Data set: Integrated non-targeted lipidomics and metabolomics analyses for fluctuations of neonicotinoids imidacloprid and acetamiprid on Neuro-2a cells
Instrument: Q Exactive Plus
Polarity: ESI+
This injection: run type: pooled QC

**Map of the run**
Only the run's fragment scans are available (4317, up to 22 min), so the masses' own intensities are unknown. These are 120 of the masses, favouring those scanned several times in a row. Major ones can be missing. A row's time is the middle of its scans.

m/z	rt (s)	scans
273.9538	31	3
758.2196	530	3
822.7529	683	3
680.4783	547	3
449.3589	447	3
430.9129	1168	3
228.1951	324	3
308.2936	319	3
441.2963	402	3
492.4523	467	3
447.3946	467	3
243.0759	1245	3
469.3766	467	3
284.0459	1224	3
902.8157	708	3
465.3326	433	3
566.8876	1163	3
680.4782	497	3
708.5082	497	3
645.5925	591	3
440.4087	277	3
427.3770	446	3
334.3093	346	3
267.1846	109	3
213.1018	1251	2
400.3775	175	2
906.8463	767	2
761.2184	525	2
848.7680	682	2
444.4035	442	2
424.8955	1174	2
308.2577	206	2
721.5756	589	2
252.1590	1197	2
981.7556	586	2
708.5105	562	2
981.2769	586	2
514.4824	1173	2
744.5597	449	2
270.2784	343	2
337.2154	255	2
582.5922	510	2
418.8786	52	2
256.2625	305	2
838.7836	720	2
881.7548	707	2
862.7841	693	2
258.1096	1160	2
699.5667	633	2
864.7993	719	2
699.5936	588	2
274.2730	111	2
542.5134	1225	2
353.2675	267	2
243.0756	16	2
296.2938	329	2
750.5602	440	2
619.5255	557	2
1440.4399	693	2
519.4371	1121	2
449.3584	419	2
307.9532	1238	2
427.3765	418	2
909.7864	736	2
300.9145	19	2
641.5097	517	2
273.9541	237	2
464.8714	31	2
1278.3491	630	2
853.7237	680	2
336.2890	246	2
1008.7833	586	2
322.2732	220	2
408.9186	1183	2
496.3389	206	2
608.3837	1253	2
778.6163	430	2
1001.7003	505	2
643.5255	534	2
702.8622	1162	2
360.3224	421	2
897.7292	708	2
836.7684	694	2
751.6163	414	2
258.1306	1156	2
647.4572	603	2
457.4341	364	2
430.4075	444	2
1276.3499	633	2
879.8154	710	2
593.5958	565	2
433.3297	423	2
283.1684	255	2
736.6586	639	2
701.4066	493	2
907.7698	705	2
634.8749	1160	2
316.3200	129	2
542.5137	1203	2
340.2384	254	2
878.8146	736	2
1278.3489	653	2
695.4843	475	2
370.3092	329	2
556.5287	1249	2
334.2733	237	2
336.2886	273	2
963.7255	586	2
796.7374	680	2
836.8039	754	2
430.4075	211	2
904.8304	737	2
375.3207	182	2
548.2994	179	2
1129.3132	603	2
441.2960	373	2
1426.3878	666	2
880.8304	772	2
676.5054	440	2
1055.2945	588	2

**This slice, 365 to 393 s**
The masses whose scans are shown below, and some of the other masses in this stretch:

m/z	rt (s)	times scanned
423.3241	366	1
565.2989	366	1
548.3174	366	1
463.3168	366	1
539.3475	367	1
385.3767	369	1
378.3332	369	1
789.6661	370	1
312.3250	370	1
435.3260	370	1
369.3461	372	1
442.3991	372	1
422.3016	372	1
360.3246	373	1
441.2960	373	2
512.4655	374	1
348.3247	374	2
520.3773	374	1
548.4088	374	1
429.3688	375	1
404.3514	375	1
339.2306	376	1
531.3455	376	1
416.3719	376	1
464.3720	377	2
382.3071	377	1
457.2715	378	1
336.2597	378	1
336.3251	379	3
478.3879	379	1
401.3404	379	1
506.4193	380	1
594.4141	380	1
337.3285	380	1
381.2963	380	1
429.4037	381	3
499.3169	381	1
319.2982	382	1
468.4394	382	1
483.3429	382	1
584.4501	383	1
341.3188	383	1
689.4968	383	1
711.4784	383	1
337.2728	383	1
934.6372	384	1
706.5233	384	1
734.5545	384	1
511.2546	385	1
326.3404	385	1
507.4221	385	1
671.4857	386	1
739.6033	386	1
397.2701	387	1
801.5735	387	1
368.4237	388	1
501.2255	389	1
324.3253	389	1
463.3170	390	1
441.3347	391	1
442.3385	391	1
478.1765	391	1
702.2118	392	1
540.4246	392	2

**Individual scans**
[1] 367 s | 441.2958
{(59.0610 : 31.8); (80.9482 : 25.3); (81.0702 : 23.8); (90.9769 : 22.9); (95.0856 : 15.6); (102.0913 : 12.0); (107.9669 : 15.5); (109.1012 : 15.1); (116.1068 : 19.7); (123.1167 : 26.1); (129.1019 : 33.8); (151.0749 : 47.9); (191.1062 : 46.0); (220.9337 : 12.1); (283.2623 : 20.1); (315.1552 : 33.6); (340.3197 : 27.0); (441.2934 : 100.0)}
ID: Small ions: 129.1019 C6H13N2O+, 116.1068 C6H14NO+, 109.1012 C8H13+, 102.0913 C5H12NO+, 95.0856 C7H11+, 81.0702 C6H9+. Formula candidates: C24H37N6O2+, score 0.14. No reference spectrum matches.

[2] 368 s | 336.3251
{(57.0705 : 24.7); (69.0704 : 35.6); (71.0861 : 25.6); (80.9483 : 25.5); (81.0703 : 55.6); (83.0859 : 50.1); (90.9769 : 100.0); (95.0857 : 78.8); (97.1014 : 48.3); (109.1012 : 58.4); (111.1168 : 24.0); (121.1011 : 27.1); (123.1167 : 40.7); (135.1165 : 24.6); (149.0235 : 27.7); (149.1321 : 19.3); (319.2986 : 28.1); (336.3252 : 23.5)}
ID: Tentative composition C22H42NO+. (p = 0.72).
Annotated peaks: 57.0705 = C4H9+; 69.0704 = C5H9+; 71.0861 = C5H11+; 81.0703 = C6H9+; 83.0859 = C6H11+; 95.0857 = C7H11+; 97.1014 = C7H13+; 109.1012 = C8H13+; 111.1168 = C8H15+; 135.1165 = C10H15+; 149.1321 = C11H17+; 319.2986 = C22H39O+ loss of NH3; 336.3252 = C22H42NO+ precursor

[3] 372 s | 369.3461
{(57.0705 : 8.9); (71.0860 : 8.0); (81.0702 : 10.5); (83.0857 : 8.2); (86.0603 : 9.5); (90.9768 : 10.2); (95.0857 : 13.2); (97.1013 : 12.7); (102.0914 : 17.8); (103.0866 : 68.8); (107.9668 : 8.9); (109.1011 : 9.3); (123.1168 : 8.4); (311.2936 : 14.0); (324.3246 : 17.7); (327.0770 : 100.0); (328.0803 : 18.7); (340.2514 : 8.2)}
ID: Tentative composition C22H45N2O2+. This spectrum alone may not be enough to confirm it.

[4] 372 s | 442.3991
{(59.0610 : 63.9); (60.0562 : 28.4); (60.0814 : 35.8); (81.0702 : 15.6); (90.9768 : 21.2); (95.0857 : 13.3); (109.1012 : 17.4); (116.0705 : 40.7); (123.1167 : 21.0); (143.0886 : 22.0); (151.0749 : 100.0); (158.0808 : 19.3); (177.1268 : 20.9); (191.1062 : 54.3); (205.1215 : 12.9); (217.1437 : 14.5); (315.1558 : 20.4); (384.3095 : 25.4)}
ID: Small ions: 158.0808 C7H12NO3+, 116.0705 C5H10NO2+, 109.1012 C8H13+, 95.0857 C7H11+, 81.0702 C6H9+. Formula: undetermined. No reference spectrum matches.

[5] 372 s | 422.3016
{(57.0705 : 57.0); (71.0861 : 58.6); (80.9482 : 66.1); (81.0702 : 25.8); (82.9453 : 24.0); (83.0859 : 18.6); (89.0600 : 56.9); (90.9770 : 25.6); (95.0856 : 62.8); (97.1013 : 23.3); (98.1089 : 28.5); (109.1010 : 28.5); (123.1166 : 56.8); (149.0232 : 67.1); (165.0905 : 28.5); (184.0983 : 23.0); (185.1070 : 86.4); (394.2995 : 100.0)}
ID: Composition C23H45KNO3+; not identified further. This ion alone may not settle the call.

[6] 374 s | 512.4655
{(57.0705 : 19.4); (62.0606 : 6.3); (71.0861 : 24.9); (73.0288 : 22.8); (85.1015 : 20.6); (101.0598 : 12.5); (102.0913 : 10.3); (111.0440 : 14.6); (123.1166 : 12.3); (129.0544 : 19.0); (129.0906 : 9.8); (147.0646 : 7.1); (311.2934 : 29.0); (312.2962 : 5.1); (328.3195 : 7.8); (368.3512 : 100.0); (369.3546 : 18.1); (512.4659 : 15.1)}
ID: Composition C31H62NO4+; not identified further. This scan alone may not settle the call. (p = 0.95).
Annotated peaks: 57.0705 = C4H9+; 62.0606 = C2H8NO+; 71.0861 = C5H11+; 73.0288 = C3H5O2+; 85.1015 = C6H13+; 101.0598 = C5H9O2+; 102.0913 = C5H12NO+; 111.0440 = C6H7O2+; 129.0544 = C6H9O3+; 129.0906 = C7H13O2+; 147.0646 = C6H11O4+; 311.2934 = C20H39O2+; 368.3512 = C23H46NO2+; 512.4659 = C31H62NO4+ precursor

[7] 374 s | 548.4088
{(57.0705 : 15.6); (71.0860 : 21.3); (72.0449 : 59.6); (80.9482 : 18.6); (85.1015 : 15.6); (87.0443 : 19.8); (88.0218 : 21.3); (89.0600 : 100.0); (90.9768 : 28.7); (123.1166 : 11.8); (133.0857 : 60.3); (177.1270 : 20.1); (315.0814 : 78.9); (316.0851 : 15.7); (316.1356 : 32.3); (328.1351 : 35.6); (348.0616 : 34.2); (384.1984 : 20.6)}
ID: Small ions: 133.0857 C6H13O3+, 89.0600 C4H9O2+, 87.0443 C4H7O2+, 85.1015 C6H13+, 72.0449 C3H6NO+, 71.0860 C5H11+. Formula: undetermined. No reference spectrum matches.

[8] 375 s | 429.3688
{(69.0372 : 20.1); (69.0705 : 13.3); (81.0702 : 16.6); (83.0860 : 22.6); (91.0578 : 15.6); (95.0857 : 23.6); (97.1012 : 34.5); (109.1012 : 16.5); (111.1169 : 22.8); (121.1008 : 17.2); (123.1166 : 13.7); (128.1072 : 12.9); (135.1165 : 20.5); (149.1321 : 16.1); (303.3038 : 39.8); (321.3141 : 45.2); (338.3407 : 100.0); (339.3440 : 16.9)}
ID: Small ions: 149.1321 C11H17+, 135.1165 C10H15+, 128.1072 C7H14NO+, 111.1169 C8H15+, 109.1012 C8H13+, 97.1012 C7H13+, 95.0857 C7H11+, 83.0860 C6H11+, 81.0702 C6H9+. Formula: undetermined. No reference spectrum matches.

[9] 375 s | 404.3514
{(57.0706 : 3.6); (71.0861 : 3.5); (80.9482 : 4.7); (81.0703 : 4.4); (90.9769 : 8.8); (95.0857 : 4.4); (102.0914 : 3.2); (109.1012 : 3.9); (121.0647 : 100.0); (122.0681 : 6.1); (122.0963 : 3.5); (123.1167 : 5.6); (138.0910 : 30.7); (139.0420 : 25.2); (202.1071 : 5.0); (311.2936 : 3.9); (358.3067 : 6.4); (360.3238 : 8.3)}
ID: Tentative: C18 0 N-Acyl Tyramine (C26H45NO2, [M+H]+), CCCCCCCCCCCCCCCCCC(=O)NCCc1ccc(O)cc1, or a close isomer. Chain, branch and double-bond positions are not determined.
Annotated peaks: 57.0706 = C4H9+; 71.0861 = C5H11+; 81.0703 = C6H9+; 95.0857 = C7H11+; 109.1012 = C8H13+; 121.0647 = C8H9O+; 138.0910 = C8H12NO+

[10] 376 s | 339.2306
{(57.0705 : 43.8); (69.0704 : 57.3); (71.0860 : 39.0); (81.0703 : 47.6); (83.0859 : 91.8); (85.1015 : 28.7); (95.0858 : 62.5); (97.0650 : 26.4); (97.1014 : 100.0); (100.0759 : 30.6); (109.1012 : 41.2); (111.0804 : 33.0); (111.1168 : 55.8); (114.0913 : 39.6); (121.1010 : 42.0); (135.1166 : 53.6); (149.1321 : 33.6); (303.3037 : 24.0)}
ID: Small ions: 149.1321 C11H17+, 135.1166 C10H15+, 114.0913 C6H12NO+, 111.1168 C8H15+, 111.0804 C7H11O+, 109.1012 C8H13+, 100.0759 C5H10NO+, 97.1014 C7H13+, 97.0650 C6H9O+, 95.0858 C7H11+, 85.1015 C6H13+, 83.0859 C6H11+, 81.0703 C6H9+, 71.0860 C5H11+, 69.0704 C5H9+. Formula: undetermined. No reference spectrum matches.

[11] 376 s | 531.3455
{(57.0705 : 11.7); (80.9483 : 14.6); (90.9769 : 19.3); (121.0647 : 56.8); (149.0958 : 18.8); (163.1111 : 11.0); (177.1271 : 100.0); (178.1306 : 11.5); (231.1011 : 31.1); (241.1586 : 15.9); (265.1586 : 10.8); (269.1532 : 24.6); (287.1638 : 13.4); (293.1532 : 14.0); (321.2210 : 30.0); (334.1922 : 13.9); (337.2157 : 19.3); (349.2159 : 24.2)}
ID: Formula candidates: C35H47O4+, score 0.54; C27H51N2O6S+, score 0.12. Assuming C35H47O4+: assigned product ions: 349.2159 C24H29O2+, 337.2157 C23H29O2+, 321.2210 C23H29O+, 293.1532 C20H21O2+, 287.1638 C18H23O3+, 269.1532 C18H21O2+, 265.1586 C19H21O+, 241.1586 C17H21O+, 231.1011 C14H15O3+, 177.1271 C12H17O+, 163.1111 C11H15O+, 149.0958 C10H13O+, 121.0647 C8H9O+, 57.0705 C4H9+. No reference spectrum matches.

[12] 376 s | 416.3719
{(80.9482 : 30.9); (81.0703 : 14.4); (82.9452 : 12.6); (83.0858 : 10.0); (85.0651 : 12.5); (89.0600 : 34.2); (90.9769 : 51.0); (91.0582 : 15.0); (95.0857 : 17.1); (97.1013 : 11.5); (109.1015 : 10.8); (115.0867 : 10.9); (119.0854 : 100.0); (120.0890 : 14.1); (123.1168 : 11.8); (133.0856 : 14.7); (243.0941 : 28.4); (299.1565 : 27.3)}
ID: Tentative composition C24H50NO4+. (p = 0.71).
Annotated peaks: 81.0703 = C6H9+; 83.0858 = C6H11+; 85.0651 = C5H9O+; 95.0857 = C7H11+; 97.1013 = C7H13+; 109.1015 = C8H13+; 119.0854 = C9H11+

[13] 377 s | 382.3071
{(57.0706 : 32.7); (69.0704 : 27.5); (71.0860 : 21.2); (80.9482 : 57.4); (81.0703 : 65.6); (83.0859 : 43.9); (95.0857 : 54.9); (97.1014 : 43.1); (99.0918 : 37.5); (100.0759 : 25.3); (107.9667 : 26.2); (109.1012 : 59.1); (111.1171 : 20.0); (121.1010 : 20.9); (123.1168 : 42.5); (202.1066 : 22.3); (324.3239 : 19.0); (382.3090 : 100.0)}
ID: C24H41NNaO+; most likely C24H41NO as [M+Na]+. No structure assigned. This ion alone may not settle the call. (p = 0.90).
Annotated peaks: 57.0706 = C4H9+; 69.0704 = C5H9+; 71.0860 = C5H11+; 81.0703 = C6H9+; 83.0859 = C6H11+; 95.0857 = C7H11+; 97.1014 = C7H13+; 100.0759 = C5H10NO+; 109.1012 = C8H13+; 111.1171 = C8H15+; 382.3090 = C24H41NNaO+ precursor

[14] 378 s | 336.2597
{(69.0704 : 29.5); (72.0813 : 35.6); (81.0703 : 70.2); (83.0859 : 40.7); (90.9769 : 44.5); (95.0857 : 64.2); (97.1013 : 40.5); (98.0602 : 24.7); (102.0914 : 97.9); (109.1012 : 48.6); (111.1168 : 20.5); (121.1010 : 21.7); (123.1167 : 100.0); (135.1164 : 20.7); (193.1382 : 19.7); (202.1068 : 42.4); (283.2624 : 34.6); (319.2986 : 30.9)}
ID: Small ions: 135.1164 C10H15+, 111.1168 C8H15+, 109.1012 C8H13+, 102.0914 C5H12NO+, 98.0602 C5H8NO+, 97.1013 C7H13+, 95.0857 C7H11+, 83.0859 C6H11+, 81.0703 C6H9+, 72.0813 C4H10N+, 69.0704 C5H9+. Formula: undetermined. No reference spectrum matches.

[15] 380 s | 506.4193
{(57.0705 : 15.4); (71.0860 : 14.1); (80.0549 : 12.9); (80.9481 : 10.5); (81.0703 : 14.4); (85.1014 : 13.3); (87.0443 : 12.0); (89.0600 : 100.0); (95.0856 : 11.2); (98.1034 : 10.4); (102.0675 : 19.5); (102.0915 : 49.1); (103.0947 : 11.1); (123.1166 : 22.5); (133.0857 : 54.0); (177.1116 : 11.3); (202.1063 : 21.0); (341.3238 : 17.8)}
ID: Small ions: 133.0857 C6H13O3+, 102.0915 C5H12NO+, 95.0856 C7H11+, 89.0600 C4H9O2+, 87.0443 C4H7O2+, 85.1014 C6H13+, 81.0703 C6H9+, 71.0860 C5H11+. Formula: undetermined. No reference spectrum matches.

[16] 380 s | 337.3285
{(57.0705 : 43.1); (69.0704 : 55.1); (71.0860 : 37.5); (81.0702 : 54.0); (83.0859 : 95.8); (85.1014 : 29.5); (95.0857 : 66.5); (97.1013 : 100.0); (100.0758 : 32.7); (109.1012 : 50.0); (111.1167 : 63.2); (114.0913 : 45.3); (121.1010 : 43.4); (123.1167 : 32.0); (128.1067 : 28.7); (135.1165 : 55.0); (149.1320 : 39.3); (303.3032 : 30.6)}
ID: Tentative composition C22H42NO+. What was isolated is the M+1 isotope of that ion. (p = 0.84)

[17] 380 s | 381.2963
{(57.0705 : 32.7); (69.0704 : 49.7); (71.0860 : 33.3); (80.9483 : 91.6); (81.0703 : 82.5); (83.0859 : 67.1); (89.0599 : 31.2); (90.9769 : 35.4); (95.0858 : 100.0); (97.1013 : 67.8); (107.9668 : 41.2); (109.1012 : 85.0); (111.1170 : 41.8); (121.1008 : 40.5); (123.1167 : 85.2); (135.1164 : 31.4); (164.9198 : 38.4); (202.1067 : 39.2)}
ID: Tentative composition C21H42NaO4+. (p = 0.87).
Annotated peaks: 57.0705 = C4H9+; 69.0704 = C5H9+; 71.0860 = C5H11+; 81.0703 = C6H9+; 83.0859 = C6H11+; 95.0858 = C7H11+; 97.1013 = C7H13+; 109.1012 = C8H13+; 111.1170 = C8H15+; 135.1164 = C10H15+

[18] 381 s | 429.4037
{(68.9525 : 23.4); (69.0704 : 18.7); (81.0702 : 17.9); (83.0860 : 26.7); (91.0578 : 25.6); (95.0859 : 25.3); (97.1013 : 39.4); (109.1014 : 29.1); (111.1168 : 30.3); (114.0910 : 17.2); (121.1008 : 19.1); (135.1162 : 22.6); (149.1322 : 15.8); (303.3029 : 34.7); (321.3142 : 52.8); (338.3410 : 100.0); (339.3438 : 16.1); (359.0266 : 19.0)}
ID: Tentative composition C25H53N2O3+. This scan alone may not settle the call. (p = 0.73).
Annotated peaks: 69.0704 = C5H9+; 81.0702 = C6H9+; 83.0860 = C6H11+; 95.0859 = C7H11+; 97.1013 = C7H13+; 109.1014 = C8H13+; 111.1168 = C8H15+; 114.0910 = C6H12NO+; 135.1162 = C10H15+; 149.1322 = C11H17+; 321.3142 = C22H41O+; 338.3410 = C22H44NO+ loss of C3H9NO2

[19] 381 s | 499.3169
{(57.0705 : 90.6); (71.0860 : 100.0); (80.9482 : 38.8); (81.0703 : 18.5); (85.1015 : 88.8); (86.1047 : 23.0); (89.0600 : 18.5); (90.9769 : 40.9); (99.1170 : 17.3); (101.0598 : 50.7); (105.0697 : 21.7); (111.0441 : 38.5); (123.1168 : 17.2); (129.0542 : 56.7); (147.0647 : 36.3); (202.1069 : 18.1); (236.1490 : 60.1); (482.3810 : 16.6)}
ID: Tentative composition C29H48KO4+. (p = 0.70).
Annotated peaks: 57.0705 = C4H9+; 71.0860 = C5H11+; 81.0703 = C6H9+; 85.1015 = C6H13+; 99.1170 = C7H15+; 101.0598 = C5H9O2+; 105.0697 = C8H9+; 111.0441 = C6H7O2+; 129.0542 = C6H9O3+; 147.0647 = C6H11O4+

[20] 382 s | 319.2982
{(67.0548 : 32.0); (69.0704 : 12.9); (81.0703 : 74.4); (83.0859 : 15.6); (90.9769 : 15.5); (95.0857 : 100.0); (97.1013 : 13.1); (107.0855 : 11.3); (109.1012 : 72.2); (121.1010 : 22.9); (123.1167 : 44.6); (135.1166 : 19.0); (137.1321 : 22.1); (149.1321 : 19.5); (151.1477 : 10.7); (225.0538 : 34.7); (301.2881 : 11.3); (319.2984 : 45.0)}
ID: Composition C22H39O+; not identified further. (p = 1.00).
Annotated peaks: 67.0548 = C5H7+; 69.0704 = C5H9+; 81.0703 = C6H9+; 83.0859 = C6H11+; 95.0857 = C7H11+; 97.1013 = C7H13+; 107.0855 = C8H11+; 109.1012 = C8H13+; 135.1166 = C10H15+; 137.1321 = C10H17+; 149.1321 = C11H17+; 151.1477 = C11H19+; 301.2881 = C22H37+ loss of H2O; 319.2984 = C22H39O+ precursor

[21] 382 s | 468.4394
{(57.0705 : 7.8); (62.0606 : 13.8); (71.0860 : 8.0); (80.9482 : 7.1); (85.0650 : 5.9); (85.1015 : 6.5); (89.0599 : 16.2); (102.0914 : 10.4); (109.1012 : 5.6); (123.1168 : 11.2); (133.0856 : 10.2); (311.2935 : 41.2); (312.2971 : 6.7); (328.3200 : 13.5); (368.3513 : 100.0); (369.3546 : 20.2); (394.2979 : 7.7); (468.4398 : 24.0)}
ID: [M+H]+ of C29H57NO3; a weak lead is CCCCCCCCCCCCCCCCCC(=O)OCCN1C(C)(C)CC(O)CC1(C)C or something close to it. (p = 0.69).
Annotated peaks: 57.0705 = C4H9+; 62.0606 = C2H8NO+; 71.0860 = C5H11+; 85.0650 = C5H9O+; 85.1015 = C6H13+; 102.0914 = C5H12NO+; 109.1012 = C8H13+; 311.2935 = C20H39O2+; 328.3200 = C20H42NO2+; 368.3513 = C23H46NO2+; 468.4398 = C29H58NO3+ precursor

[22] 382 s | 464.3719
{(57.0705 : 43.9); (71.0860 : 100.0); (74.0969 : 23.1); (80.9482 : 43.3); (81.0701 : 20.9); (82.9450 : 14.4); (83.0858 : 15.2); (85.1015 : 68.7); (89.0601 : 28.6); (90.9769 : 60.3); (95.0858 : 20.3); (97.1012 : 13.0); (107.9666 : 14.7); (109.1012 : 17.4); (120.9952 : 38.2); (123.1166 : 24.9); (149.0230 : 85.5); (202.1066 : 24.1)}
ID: Composition C28H50NO4+; not identified further. (p = 1.00).
Annotated peaks: 57.0705 = C4H9+; 71.0860 = C5H11+; 81.0701 = C6H9+; 83.0858 = C6H11+; 85.1015 = C6H13+; 95.0858 = C7H11+; 97.1012 = C7H13+; 109.1012 = C8H13+; 149.0230 = C8H5O3+; 202.1066 = C9H16NO4+

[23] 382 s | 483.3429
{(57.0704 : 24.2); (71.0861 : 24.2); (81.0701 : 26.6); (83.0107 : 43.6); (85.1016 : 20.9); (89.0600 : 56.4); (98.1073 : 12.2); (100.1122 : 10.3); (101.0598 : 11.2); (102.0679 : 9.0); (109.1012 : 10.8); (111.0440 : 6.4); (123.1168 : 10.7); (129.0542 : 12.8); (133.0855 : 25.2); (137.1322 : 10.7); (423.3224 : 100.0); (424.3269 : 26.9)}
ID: C29H48NaO4+; most likely C29H48O4 as [M+Na]+. No structure assigned. (p = 0.92).
Annotated peaks: 57.0704 = C4H9+; 71.0861 = C5H11+; 81.0701 = C6H9+; 83.0107 = C2H4NaO2+; 85.1016 = C6H13+; 101.0598 = C5H9O2+; 109.1012 = C8H13+; 111.0440 = C6H7O2+; 129.0542 = C6H9O3+; 137.1322 = C10H17+; 423.3224 = C27H44NaO2+ loss of C2H4O2

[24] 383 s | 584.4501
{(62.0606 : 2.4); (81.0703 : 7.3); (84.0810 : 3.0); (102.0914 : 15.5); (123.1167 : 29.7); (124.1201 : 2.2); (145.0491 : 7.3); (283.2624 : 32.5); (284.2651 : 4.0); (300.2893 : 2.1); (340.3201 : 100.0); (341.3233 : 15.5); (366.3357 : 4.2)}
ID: C33H62NO7+; most likely C33H61NO7 as [M+H]+. No structure assigned. (p = 0.93).
Annotated peaks: 81.0703 = C6H9+; 102.0914 = C5H12NO+; 145.0491 = C6H9O4+; 283.2624 = C18H35O2+; 340.3201 = C21H42NO2+; 366.3357 = C23H44NO2+
Ranked candidates for C33H61NO7 [M+H]+: 19% CCCCCCCCCCCCCCCC(=O)OCCN1C(C)(C)CC(OC(=O)CCC(=O)OCCO)CC1(C)C (in silico); 81% not listed

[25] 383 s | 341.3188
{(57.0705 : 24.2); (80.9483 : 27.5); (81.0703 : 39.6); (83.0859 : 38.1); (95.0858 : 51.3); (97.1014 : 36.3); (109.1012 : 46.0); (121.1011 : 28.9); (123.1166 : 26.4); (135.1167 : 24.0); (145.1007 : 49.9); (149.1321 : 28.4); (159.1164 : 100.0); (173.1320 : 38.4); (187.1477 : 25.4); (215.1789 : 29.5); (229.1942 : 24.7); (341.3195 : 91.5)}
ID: Tentative composition C25H41+. (p = 0.76).
Annotated peaks: 57.0705 = C4H9+; 81.0703 = C6H9+; 83.0859 = C6H11+; 95.0858 = C7H11+; 97.1014 = C7H13+; 109.1012 = C8H13+; 135.1167 = C10H15+; 145.1007 = C11H13+; 149.1321 = C11H17+; 159.1164 = C12H15+; 173.1320 = C13H17+; 187.1477 = C14H19+; 215.1789 = C16H23+; 229.1942 = C17H25+; 341.3195 = C25H41+ precursor
Ranked candidates for C25H42O [M+H-H2O]+: 37% Nymphayol, CCCCC(C)C1CCC2C3CC=C4CC(O)CCC4(C)C3CCC12C; 8% CC(C)CCC(C)C1CCC2C3CC=C4CC(O)CCC4C3CCC12C; 6% CC(C)CC(C)C1CCC2C3CC=C4CC(O)CCC4(C)C3CCC12C; 49% not listed

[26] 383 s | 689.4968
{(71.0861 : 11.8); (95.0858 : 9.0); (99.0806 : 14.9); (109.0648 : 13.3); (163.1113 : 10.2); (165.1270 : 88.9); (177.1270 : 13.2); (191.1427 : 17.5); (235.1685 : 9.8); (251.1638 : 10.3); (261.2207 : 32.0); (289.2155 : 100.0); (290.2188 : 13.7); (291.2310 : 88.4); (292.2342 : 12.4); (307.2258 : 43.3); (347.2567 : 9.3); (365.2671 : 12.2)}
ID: Composition C41H69O8+; not identified further. (p = 0.95).
Annotated peaks: 71.0861 = C5H11+; 95.0858 = C7H11+; 99.0806 = C6H11O+; 109.0648 = C7H9O+; 163.1113 = C11H15O+; 165.1270 = C11H17O+; 177.1270 = C12H17O+; 191.1427 = C13H19O+; 235.1685 = C15H23O2+; 251.1638 = C15H23O3+; 261.2207 = C18H29O+; 289.2155 = C19H29O2+; 291.2310 = C19H31O2+; 307.2258 = C19H31O3+; 347.2567 = C22H35O3+

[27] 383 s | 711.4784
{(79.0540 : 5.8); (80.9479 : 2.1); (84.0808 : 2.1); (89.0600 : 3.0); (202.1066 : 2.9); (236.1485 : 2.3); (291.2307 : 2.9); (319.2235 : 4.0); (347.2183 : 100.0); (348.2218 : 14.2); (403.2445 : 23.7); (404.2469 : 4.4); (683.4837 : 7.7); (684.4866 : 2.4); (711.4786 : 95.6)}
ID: Tentative composition C41H68NaO8+. (p = 0.66).
Annotated peaks: 79.0540 = C6H7+; 319.2235 = C18H32NaO3+; 347.2183 = C19H32NaO4+; 403.2445 = C22H36NaO5+; 683.4837 = C40H68NaO7+ loss of CO; 711.4786 = C41H68NaO8+ precursor

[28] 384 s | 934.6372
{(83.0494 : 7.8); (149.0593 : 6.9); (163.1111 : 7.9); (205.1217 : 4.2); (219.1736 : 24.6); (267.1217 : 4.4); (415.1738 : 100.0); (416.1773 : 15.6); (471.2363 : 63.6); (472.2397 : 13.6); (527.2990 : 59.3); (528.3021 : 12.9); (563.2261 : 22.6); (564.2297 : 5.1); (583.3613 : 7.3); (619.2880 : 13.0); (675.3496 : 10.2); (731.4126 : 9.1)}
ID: Likely CC(C)(C)c1cc(CCC(=O)OCC(CO)(COC(=O)CCc2cc(C(C)(C)C)c(O)c(C(C)(C)C)c2)COC(=O)CCc2cc(C(C)(C)C)c(O)c(C(C)(C)C)c2)cc(C(C)(C)C)c1O (C56H84O10, [M+NH4]+). (p = 0.74).
Annotated peaks: 83.0494 = C5H7O+; 149.0593 = C9H9O2+; 163.1111 = C11H15O+; 205.1217 = C13H17O2+; 219.1736 = C15H23O+ (piece *Cc1cc(C(C)(C)C)c(O)c(C(C)(C)C)c1); 267.1217 = C14H19O5+; 415.1738 = C23H27O7+; 471.2363 = C27H35O7+; 527.2990 = C31H43O7+; 583.3613 = C35H51O7+
Ranked candidates for C56H84O10 [M+NH4]+: 74% CC(C)(C)c1cc(CCC(=O)OCC(CO)(COC(=O)CCc2cc(C(C)(C)C)c(O)c(C(C)(C)C)c2)COC(=O)CCc2cc(C(C)(C)C)c(O)c(C(C)(C)C)c2)cc(C(C)(C)C)c1O; 26% not listed

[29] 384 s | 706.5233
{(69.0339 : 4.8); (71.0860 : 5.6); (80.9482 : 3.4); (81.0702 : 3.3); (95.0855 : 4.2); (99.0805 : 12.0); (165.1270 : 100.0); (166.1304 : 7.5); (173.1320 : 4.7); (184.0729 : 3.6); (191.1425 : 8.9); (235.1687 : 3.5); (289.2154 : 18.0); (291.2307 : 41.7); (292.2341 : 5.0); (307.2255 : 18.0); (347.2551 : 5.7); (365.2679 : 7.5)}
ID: C41H72NO8+; most likely C41H68O8 as [M+NH4]+. No structure assigned. (p = 0.95).
Annotated peaks: 69.0339 = C4H5O+; 71.0860 = C5H11+; 95.0855 = C7H11+; 99.0805 = C6H11O+; 165.1270 = C11H17O+; 173.1320 = C13H17+; 191.1425 = C13H19O+; 289.2154 = C19H29O2+; 291.2307 = C19H31O2+; 365.2679 = C22H37O4+

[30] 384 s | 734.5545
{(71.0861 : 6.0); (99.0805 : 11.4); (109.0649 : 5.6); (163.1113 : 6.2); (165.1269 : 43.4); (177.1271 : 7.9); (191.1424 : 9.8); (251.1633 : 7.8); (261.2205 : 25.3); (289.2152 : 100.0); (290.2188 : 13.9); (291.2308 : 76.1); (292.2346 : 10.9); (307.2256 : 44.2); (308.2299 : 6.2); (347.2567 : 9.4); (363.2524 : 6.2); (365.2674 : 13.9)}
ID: C43H76NO8+; most likely C43H72O8 as [M+NH4]+. No structure assigned. (p = 0.97).
Annotated peaks: 71.0861 = C5H11+; 99.0805 = C6H11O+; 109.0649 = C7H9O+; 163.1113 = C11H15O+; 165.1269 = C11H17O+; 177.1271 = C12H17O+; 191.1424 = C13H19O+; 251.1633 = C15H23O3+; 261.2205 = C18H29O+; 289.2152 = C19H29O2+; 291.2308 = C19H31O2+; 307.2256 = C19H31O3+; 347.2567 = C22H35O3+; 363.2524 = C22H35O4+; 365.2674 = C22H37O4+
Ranked candidates for C43H72O8 [M+NH4]+: 7% CCCCCc1cc(C)c(CCCCCCCCC(=O)OCC(CO)OC(=O)CCCCCCCCCCc2oc(CCCCCO)cc2C)o1 (in silico); 6% CCCCCc1cc(C)c(CCCCCCCCC(=O)OC(CO)COC(=O)CCCCCCCCCCc2oc(CCCCCO)cc2C)o1 (in silico); 87% not listed

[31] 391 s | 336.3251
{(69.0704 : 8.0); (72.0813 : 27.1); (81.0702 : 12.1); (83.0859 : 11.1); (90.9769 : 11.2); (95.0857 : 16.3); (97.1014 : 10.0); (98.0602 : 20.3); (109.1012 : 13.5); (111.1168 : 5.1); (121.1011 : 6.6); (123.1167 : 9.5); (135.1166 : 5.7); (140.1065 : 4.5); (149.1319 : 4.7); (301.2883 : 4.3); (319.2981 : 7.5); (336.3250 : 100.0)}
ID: Tentative composition C22H42NO+. (p = 0.72).
Annotated peaks: 69.0704 = C5H9+; 72.0813 = C4H10N+; 81.0702 = C6H9+; 83.0859 = C6H11+; 95.0857 = C7H11+; 97.1014 = C7H13+; 98.0602 = C5H8NO+; 109.1012 = C8H13+; 111.1168 = C8H15+; 135.1166 = C10H15+; 140.1065 = C8H14NO+; 149.1319 = C11H17+; 301.2883 = C22H37+ loss of H2O + NH3; 336.3250 = C22H42NO+ precursor

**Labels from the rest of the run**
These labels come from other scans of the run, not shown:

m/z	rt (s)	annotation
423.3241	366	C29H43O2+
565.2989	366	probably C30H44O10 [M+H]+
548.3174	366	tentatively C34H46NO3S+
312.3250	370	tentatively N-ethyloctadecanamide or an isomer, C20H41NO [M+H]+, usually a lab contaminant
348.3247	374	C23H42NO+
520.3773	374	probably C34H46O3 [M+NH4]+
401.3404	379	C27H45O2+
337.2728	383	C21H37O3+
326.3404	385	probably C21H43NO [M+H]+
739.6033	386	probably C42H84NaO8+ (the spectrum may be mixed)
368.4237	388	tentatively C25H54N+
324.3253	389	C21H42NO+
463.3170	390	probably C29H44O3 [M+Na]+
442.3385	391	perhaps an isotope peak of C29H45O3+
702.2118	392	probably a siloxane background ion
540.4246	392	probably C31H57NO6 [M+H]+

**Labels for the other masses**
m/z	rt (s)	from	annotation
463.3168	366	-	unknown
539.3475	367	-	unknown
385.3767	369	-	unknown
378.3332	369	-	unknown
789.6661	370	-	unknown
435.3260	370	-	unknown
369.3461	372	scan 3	tentatively C22H45N2O2+
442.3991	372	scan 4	unknown
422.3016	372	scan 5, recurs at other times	probably C23H45KNO3+ (perhaps background, or a peak's tail)
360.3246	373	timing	probably [M+H]+ of the molecule that gives 382.3071 (C24H41NO)
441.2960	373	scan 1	unknown
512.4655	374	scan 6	probably C31H62NO4+
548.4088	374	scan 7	unknown
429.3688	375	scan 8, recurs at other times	unknown (perhaps background, or a peak's tail)
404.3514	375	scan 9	tentatively C18 0 N-Acyl Tyramine or an isomer, C26H45NO2 [M+H]+
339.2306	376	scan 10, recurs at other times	unknown (perhaps background, or a peak's tail)
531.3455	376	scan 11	unknown
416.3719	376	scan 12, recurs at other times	tentatively C24H50NO4+ (perhaps background, or a peak's tail)
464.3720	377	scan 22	C28H50NO4+
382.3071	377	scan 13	probably C24H41NO [M+Na]+
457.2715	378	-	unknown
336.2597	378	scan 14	unknown
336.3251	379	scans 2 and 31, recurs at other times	tentatively C22H42NO+ (perhaps background, or a peak's tail)
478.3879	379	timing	probably [M+NH4]+ of the molecule that gives 483.3429 (C29H48O4)
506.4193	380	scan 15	unknown
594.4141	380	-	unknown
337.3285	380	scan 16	perhaps an isotope peak of C22H42NO+
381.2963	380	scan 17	tentatively C21H42NaO4+
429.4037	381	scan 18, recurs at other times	tentatively C25H53N2O3+ (perhaps background, or a peak's tail)
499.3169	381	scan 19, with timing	probably [M+K]+ of the molecule that gives 483.3429 (C29H48O4)
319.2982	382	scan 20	C22H39O+
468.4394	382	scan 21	tentatively CCCCCCCCCCCCCCCCCC(=O)OCCN1C(C)(C)CC(O)CC1(C)C or an isomer, C29H57NO3 [M+H]+, usually a lab contaminant
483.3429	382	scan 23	probably C29H48O4 [M+Na]+
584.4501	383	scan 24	probably C33H61NO7 [M+H]+
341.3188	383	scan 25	tentatively C25H41+
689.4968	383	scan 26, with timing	probably [M+H]+ of the molecule that gives 706.5233 (C41H68O8)
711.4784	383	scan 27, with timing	probably [M+Na]+ of the molecule that gives 706.5233 (C41H68O8)
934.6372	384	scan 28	likely CC(C)(C)c1cc(CCC(=O)OCC(CO)(COC(=O)CCc2cc(C(C)(C)C)c(O)c(C(C)(C)C)c2)COC(=O)CCc2cc(C(C)(C)C)c(O)c(C(C)(C)C)c2)cc(C(C)(C)C)c1O, C56H84O10 [M+NH4]+, usually a lab contaminant
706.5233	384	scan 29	probably C41H68O8 [M+NH4]+
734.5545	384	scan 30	probably C43H72O8 [M+NH4]+
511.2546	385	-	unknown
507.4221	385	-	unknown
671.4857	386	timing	probably [M+H-H2O]+ of the molecule that gives 706.5233 (C41H68O8)
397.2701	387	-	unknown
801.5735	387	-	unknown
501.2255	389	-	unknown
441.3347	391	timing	probably [M+H]+ of the molecule that gives 463.3170 (C29H44O3)
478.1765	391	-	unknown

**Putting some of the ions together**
- At 377 s, 2 masses probably come from one molecule, C24H41NO: 382.3071 [M+Na]+ and 360.3246 [M+H]+.
- At 382 s, 3 masses probably come from one molecule, C29H48O4: 483.3429 [M+Na]+, 478.3879 [M+NH4]+ and 499.3169 [M+K]+.
- At 384 s, 4 masses probably come from one molecule, C41H68O8: 706.5233 [M+NH4]+, 689.4968 [M+H]+, 711.4784 [M+Na]+ and 671.4857 [M+H-H2O]+.
- At 390 s, 2 masses probably come from one molecule, C29H44O3: 463.3170 [M+Na]+ and 441.3347 [M+H]+.